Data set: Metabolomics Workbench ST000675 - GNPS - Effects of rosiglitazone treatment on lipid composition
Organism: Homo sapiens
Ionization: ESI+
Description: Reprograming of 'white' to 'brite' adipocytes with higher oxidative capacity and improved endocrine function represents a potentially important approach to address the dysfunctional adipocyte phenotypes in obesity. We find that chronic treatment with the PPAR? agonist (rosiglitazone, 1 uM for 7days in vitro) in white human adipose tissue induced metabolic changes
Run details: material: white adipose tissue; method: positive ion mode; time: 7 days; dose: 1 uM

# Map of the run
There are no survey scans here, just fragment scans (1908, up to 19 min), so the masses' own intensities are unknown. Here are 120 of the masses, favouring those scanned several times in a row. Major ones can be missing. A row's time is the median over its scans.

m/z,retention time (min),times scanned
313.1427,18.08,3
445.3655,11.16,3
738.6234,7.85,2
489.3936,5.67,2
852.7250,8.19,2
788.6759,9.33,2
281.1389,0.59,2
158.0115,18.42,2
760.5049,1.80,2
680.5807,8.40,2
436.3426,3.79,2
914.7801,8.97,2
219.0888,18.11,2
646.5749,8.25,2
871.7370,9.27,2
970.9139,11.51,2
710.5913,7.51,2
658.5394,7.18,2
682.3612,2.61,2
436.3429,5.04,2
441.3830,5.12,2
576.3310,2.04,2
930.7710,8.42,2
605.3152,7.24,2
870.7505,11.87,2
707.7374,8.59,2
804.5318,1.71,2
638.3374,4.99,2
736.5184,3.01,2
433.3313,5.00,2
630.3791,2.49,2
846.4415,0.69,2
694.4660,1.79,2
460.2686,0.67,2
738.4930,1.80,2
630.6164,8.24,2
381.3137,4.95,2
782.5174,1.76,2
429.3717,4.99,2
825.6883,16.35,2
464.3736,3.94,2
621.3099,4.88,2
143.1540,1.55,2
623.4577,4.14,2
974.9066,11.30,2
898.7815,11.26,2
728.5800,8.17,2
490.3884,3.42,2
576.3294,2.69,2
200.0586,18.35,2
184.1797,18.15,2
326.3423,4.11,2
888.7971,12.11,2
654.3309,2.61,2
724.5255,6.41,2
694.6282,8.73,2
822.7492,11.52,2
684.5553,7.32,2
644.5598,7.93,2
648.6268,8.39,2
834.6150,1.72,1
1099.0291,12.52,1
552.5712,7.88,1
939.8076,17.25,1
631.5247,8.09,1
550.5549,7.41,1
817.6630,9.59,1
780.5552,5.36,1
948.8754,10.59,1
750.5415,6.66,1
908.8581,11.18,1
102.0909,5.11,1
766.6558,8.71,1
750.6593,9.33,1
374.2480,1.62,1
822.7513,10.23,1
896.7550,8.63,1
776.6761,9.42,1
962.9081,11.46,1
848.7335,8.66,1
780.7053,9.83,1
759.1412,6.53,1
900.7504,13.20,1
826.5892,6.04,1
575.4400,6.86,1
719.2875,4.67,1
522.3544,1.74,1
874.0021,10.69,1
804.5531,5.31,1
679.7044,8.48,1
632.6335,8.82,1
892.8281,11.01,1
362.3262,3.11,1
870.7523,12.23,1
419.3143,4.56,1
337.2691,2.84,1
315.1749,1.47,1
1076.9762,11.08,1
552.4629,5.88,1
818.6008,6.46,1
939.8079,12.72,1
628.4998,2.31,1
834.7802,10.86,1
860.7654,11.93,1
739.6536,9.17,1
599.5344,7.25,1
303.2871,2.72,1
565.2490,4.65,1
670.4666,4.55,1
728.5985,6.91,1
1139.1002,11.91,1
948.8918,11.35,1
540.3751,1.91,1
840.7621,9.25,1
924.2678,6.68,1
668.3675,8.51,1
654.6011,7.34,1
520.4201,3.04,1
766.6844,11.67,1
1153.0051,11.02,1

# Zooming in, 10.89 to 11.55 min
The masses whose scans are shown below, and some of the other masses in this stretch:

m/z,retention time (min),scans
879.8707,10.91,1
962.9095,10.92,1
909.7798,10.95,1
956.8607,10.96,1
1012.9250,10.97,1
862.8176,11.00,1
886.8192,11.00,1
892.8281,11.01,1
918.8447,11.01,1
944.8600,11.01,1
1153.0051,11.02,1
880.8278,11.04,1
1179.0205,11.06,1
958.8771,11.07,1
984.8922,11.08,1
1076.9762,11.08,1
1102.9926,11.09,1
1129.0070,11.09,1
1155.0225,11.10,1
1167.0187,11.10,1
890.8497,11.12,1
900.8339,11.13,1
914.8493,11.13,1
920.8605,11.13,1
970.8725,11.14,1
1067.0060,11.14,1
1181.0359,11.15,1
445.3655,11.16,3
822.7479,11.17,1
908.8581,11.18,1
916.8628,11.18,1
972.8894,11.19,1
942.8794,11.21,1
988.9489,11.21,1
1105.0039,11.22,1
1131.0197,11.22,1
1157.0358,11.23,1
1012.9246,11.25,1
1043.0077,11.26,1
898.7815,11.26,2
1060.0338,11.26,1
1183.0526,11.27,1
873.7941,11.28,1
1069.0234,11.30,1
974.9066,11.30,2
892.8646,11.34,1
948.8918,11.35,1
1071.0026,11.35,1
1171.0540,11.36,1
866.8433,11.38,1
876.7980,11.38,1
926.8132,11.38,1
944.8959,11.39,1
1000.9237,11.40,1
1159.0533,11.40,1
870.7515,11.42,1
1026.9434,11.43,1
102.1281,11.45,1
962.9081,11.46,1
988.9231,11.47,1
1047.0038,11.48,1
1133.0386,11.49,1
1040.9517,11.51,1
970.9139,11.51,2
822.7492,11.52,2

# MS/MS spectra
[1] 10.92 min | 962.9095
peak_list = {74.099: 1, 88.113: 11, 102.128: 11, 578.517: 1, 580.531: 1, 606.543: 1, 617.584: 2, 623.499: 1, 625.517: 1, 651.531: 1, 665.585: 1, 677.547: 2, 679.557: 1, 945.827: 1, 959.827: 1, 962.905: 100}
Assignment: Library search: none. No formula scored well. Low-mass fragments fit 102.128 C6H16N+, 88.113 C5H14N+.

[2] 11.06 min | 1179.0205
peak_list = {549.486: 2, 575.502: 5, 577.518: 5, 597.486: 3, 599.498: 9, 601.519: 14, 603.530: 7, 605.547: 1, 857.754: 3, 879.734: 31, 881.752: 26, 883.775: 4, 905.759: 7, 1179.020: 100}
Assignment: Tentative composition C75H136NO8+. Confidence 0.66.
Fragment ions:
  m/z 1179.020 C75H136NO8+ (precursor)
  m/z 905.759 C59H101O6+
  m/z 883.775 C57H103O6+
  m/z 857.754 C55H101O6+

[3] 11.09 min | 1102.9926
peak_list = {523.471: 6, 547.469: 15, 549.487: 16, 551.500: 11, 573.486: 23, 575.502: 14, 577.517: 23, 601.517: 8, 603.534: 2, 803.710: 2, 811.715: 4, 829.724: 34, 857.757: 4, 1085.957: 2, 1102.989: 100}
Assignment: Tentative composition C69H132NO8+.

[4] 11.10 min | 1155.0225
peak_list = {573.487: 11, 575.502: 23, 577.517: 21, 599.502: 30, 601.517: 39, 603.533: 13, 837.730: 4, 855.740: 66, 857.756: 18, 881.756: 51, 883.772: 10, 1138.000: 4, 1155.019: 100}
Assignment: Likely formula C73H132O8 ([M+NH4]+, ion C73H136NO8+). Confidence 0.99. Likely class: Glycerolipids.
Ranked candidates for C73H132O8 [M+NH4]+:
  CCCCCC=CCC=CCCCCCCCC(=O)OCC(COC(=O)CCCCCCCC=CCC=CCCCCC)OC(=O)CCCCCCCC(CCCCCCCCC)OC(=O)CCCCCCCCCCCCCCC 0.22
  CCCCCC=CCC=CCCCCCCCC(=O)OCC(COC(=O)CCCCCCCC=CCC=CCCCCC)OC(=O)CCCCCC(CCCCCCCCCCC)OC(=O)CCCCCCCCCCCCCCC 0.18
  CCCCCC=CCC=CCCCCCCCC(=O)OCC(COC(=O)CCCCCCCC=CCC=CCCCCC)OC(=O)CCCC(CCCCCCCCCCCCC)OC(=O)CCCCCCCCCCCCCCC 0.13
  something else 0.47
Fragment ions:
  m/z 1155.019 C73H136NO8+ (precursor)
  m/z 1138.000 C73H133O8+ loss of NH3
  m/z 883.772 C57H103O6+
  m/z 881.756 C57H101O6+
  m/z 857.756 C55H101O6+
  m/z 855.740 C55H99O6+
  m/z 837.730 C55H97O5+

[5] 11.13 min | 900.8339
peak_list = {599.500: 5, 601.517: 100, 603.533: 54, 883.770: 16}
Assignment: Tentative composition C58H110NO5+. Another ion of the same compound would help confirm this. Confidence 0.75.
Fragment ions:
  m/z 603.533 C39H71O4+
  m/z 601.517 C39H69O4+

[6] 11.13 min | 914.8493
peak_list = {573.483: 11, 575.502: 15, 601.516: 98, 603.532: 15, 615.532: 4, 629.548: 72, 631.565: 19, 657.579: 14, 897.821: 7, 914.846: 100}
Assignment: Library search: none. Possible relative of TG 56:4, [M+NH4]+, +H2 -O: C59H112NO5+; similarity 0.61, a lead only. No formula scored well.

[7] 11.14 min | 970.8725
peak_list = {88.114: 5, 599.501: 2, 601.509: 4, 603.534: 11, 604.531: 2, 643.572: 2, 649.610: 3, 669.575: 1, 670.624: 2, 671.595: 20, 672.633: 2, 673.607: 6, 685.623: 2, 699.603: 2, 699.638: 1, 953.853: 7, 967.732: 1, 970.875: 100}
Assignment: Tentative composition C62H116NO6+. Confidence 0.83.
Fragment ions:
  m/z 970.875 C62H116NO6+ (precursor)
  m/z 953.853 C62H113O6+ loss of NH3
  m/z 672.633 C44H82NO3+
  m/z 671.595 C44H79O4+
  m/z 649.610 C42H81O4+
  m/z 643.572 C42H75O4+
  m/z 604.531 C38H70NO4+
  m/z 603.534 C39H71O4+
  m/z 599.501 C39H67O4+

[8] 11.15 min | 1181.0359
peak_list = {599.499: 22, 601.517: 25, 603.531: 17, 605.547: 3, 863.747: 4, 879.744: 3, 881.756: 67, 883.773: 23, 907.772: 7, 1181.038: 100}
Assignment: Tentative composition C75H138NO8+. Confidence 0.65.
Fragment ions:
  m/z 1181.038 C75H138NO8+ (precursor)
  m/z 907.772 C59H103O6+
  m/z 883.773 C57H103O6+
  m/z 881.756 C57H101O6+
  m/z 879.744 C57H99O6+
  m/z 863.747 C57H99O5+

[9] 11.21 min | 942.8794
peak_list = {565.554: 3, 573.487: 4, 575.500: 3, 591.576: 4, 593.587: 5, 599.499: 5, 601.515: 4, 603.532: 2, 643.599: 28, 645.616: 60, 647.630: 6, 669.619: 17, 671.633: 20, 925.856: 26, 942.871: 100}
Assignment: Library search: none. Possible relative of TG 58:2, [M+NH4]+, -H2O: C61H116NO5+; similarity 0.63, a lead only. No formula scored well. Neutral losses: NH3 to 925.856.

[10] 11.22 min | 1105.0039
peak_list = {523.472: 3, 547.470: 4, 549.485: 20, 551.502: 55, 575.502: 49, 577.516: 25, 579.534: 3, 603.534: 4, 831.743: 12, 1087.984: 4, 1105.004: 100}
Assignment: The ion is C69H134NO8+. Much of the strong signal is not assigned to this ion.

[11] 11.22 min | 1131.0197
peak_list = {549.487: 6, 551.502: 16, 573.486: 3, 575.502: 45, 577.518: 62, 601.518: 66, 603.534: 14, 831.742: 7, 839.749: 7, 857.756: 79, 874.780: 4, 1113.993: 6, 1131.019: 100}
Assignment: Likely formula C71H132O8 ([M+NH4]+, ion C71H136NO8+). Much of the strong signal is not assigned to this ion.

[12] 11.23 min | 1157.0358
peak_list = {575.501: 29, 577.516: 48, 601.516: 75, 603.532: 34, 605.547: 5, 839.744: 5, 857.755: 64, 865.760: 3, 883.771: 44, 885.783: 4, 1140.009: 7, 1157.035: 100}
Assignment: Likely formula C73H134O8 ([M+NH4]+, ion C73H138NO8+).

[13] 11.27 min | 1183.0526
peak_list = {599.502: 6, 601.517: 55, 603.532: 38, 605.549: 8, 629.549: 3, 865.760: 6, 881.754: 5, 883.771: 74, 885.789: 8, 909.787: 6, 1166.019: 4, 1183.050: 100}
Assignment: Likely formula C75H136O8 ([M+NH4]+, ion C75H140NO8+).

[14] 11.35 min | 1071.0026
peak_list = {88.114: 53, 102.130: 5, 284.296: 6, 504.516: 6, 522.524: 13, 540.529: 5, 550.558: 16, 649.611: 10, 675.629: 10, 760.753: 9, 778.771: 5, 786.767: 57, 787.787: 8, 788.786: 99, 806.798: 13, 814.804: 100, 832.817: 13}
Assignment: Tentative composition C69H132NO6+. Confidence 0.57.
Fragment ions:
  m/z 832.817 C54H106NO4+
  m/z 814.804 C54H104NO3+
  m/z 806.798 C52H104NO4+
  m/z 788.786 C52H102NO3+
  m/z 787.787 C53H103O3+
  m/z 786.767 C52H100NO3+
  m/z 778.771 C50H100NO4+
  m/z 760.753 C50H98NO3+
  m/z 675.629 C44H83O4+
  m/z 649.611 C42H81O4+
  m/z 504.516 C34H66NO+
  m/z 284.296 C18H38NO+

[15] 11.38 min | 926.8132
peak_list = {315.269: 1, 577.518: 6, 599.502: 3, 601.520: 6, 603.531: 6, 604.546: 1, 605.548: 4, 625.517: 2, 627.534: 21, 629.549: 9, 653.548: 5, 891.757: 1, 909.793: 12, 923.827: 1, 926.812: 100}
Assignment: [M+NH4]+ of TG 56:5, C59H104O6 (rule-based lipid annotation). Sum composition; the individual chains are not resolved.
Fragment ions:
  m/z 926.812 C59H108NO6+ (precursor)
  m/z 909.793 C59H105O6+ loss of NH3
  m/z 653.548 C43H73O4+
  m/z 629.549 C41H73O4+
  m/z 627.534 C41H71O4+
  m/z 625.517 C41H69O4+
  m/z 605.548 C39H73O4+
  m/z 603.531 C39H71O4+
  m/z 601.520 C39H69O4+
  m/z 599.502 C39H67O4+
  m/z 577.518 C37H69O4+
  m/z 315.269 C22H35O+

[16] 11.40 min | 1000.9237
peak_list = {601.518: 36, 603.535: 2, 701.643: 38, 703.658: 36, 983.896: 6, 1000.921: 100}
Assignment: [M+NH4]+ of TG 61:3, C64H118O6 (rule-based lipid annotation).
Fragment ions:
  m/z 1000.921 C64H122NO6+ (precursor)
  m/z 983.896 C64H119O6+ loss of NH3
  m/z 703.658 C46H87O4+
  m/z 701.643 C46H85O4+
  m/z 603.535 C39H71O4+
  m/z 601.518 C39H69O4+

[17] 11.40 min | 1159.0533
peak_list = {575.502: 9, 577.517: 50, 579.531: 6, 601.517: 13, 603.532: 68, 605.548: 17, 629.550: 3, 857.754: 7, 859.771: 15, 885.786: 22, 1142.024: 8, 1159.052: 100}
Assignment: The ion is C73H140NO8+. Much of the strong signal is not assigned to this ion.

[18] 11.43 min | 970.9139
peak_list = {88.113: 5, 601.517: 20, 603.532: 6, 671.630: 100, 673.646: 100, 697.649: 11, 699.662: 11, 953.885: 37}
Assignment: Tentative composition C63H120NO5+.
Fragment ions:
  m/z 953.885 C63H117O5+ loss of NH3
  m/z 699.662 C47H87O3+
  m/z 697.649 C47H85O3+
  m/z 673.646 C45H85O3+
  m/z 671.630 C45H83O3+
  m/z 603.532 C39H71O4+
  m/z 601.517 C39H69O4+

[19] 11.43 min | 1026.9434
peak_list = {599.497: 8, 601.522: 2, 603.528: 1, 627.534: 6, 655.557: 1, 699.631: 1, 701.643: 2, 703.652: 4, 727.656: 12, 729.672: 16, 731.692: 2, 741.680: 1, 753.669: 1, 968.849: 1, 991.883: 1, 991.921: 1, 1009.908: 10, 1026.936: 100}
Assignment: The ion is C66H124NO6+. Confidence 0.93.
Fragment ions:
  m/z 1026.936 C66H124NO6+ (precursor)
  m/z 741.680 C49H89O4+
  m/z 731.692 C48H91O4+
  m/z 729.672 C48H89O4+
  m/z 727.656 C48H87O4+
  m/z 701.643 C46H85O4+
  m/z 699.631 C46H83O4+
  m/z 627.534 C41H71O4+
  m/z 601.522 C39H69O4+

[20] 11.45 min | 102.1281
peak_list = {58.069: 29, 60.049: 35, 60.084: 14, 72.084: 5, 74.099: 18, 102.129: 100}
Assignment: Tentative composition C6H16N+.

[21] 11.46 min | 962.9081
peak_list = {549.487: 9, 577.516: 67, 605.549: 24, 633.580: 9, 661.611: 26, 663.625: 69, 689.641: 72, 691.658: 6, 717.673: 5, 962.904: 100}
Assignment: triacylglycerol; TG 58:1; C61H116O6; [M+NH4]+.
Fragment ions:
  m/z 962.904 C61H120NO6+ (precursor)
  m/z 717.673 C47H89O4+
  m/z 691.658 C45H87O4+
  m/z 689.641 C45H85O4+
  m/z 663.625 C43H83O4+
  m/z 661.611 C43H81O4+
  m/z 633.580 C41H77O4+
  m/z 605.549 C39H73O4+
  m/z 577.516 C37H69O4+
  m/z 549.487 C35H65O4+

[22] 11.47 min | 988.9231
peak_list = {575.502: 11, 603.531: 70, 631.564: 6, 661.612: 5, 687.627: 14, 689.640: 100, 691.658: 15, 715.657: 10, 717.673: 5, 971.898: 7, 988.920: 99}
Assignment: Level 3: TG 60:2 | C63H118O6 | [M+NH4]+.
Fragment ions:
  m/z 988.920 C63H122NO6+ (precursor)
  m/z 971.898 C63H119O6+ loss of NH3
  m/z 717.673 C47H89O4+
  m/z 715.657 C47H87O4+
  m/z 691.658 C45H87O4+
  m/z 689.640 C45H85O4+
  m/z 687.627 C45H83O4+
  m/z 661.612 C43H81O4+
  m/z 631.564 C41H75O4+
  m/z 603.531 C39H71O4+
  m/z 575.502 C37H67O4+

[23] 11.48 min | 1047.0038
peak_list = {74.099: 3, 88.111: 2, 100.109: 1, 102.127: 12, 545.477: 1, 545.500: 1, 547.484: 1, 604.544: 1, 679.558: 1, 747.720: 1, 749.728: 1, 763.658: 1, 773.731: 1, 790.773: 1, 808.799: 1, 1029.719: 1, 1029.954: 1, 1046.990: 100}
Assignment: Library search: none. No formula scored well. Low-mass fragments fit 102.127 C6H16N+, 88.111 C5H14N+.

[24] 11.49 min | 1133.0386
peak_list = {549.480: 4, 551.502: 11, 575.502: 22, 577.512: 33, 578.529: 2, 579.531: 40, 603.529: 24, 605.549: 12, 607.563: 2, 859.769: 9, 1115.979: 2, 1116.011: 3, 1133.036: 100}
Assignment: The ion is C71H138NO8+. Much of the strong signal is not assigned to this ion.

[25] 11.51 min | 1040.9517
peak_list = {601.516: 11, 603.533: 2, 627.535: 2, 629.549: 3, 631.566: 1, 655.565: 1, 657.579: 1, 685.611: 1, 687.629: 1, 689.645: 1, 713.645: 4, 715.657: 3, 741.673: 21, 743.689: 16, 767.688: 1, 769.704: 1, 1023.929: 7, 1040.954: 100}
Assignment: Tentative composition C67H126NO6+.
Fragment ions:
  m/z 1040.954 C67H126NO6+ (precursor)
  m/z 1023.929 C67H123O6+ loss of NH3
  m/z 769.704 C51H93O4+
  m/z 767.688 C51H91O4+
  m/z 743.689 C49H91O4+
  m/z 741.673 C49H89O4+
  m/z 715.657 C47H87O4+
  m/z 713.645 C47H85O4+
  m/z 689.645 C45H85O4+
  m/z 687.629 C45H83O4+
  m/z 685.611 C45H81O4+
  m/z 657.579 C43H77O4+
  m/z 655.565 C43H75O4+
  m/z 631.566 C41H75O4+
  m/z 629.549 C41H73O4+
  m/z 627.535 C41H71O4+
  m/z 603.533 C39H71O4+
  m/z 601.516 C39H69O4+

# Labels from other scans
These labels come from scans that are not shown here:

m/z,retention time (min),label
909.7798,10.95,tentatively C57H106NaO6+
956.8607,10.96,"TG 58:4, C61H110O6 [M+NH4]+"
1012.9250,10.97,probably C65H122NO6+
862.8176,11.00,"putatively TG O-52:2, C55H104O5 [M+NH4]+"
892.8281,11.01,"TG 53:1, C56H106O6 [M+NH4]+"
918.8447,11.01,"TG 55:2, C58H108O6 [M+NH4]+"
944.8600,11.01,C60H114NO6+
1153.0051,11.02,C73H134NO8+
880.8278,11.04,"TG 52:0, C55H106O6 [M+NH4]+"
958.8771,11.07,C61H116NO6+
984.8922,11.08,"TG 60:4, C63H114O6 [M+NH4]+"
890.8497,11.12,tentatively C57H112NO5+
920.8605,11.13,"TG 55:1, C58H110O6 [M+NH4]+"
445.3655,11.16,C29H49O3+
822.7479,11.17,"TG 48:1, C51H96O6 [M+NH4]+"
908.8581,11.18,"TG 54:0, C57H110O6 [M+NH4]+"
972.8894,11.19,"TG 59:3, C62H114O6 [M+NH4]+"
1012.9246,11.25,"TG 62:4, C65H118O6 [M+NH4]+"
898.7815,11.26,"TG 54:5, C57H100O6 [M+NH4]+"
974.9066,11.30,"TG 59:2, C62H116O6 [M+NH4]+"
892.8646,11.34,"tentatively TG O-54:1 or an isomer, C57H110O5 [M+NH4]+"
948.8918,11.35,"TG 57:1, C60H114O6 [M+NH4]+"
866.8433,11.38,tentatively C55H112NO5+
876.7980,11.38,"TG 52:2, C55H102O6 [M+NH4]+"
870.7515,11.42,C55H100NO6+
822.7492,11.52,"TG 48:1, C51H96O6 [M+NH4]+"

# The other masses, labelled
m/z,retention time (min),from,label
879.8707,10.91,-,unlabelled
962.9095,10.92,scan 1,unlabelled
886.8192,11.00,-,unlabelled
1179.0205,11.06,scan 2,tentatively C75H136NO8+
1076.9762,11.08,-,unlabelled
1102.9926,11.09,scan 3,tentatively C69H132NO8+
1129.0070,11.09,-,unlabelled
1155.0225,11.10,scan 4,probably C73H132O8 [M+NH4]+
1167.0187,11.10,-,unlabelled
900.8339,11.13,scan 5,tentatively C58H110NO5+
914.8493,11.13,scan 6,unlabelled
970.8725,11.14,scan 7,tentatively C62H116NO6+
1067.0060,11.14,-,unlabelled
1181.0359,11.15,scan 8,tentatively C75H138NO8+
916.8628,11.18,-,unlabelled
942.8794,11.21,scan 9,unlabelled
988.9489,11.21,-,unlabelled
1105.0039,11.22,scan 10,probably C69H134NO8+ (the spectrum may be mixed)
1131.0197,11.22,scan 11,probably C71H132O8 [M+NH4]+ (the spectrum may be mixed)
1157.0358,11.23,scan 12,probably C73H134O8 [M+NH4]+
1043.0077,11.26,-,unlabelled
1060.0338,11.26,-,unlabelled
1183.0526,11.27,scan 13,probably C75H136O8 [M+NH4]+
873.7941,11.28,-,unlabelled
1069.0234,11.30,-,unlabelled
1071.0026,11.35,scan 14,tentatively C69H132NO6+
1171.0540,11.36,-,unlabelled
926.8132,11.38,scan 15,"TG 56:5, C59H104O6 [M+NH4]+"
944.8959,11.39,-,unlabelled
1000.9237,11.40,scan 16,"TG 61:3, C64H118O6 [M+NH4]+"
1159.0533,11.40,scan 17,probably C73H140NO8+ (the spectrum may be mixed)
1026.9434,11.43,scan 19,C66H124NO6+
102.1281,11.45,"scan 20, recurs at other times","tentatively C6H16N+ (perhaps background, or a peak's tail)"
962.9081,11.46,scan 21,"TG 58:1, C61H116O6 [M+NH4]+"
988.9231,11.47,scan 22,"TG 60:2, C63H118O6 [M+NH4]+"
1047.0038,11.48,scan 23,unlabelled
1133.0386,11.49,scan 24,probably C71H138NO8+ (the spectrum may be mixed)
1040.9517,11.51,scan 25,tentatively C67H126NO6+
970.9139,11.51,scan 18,tentatively C63H120NO5+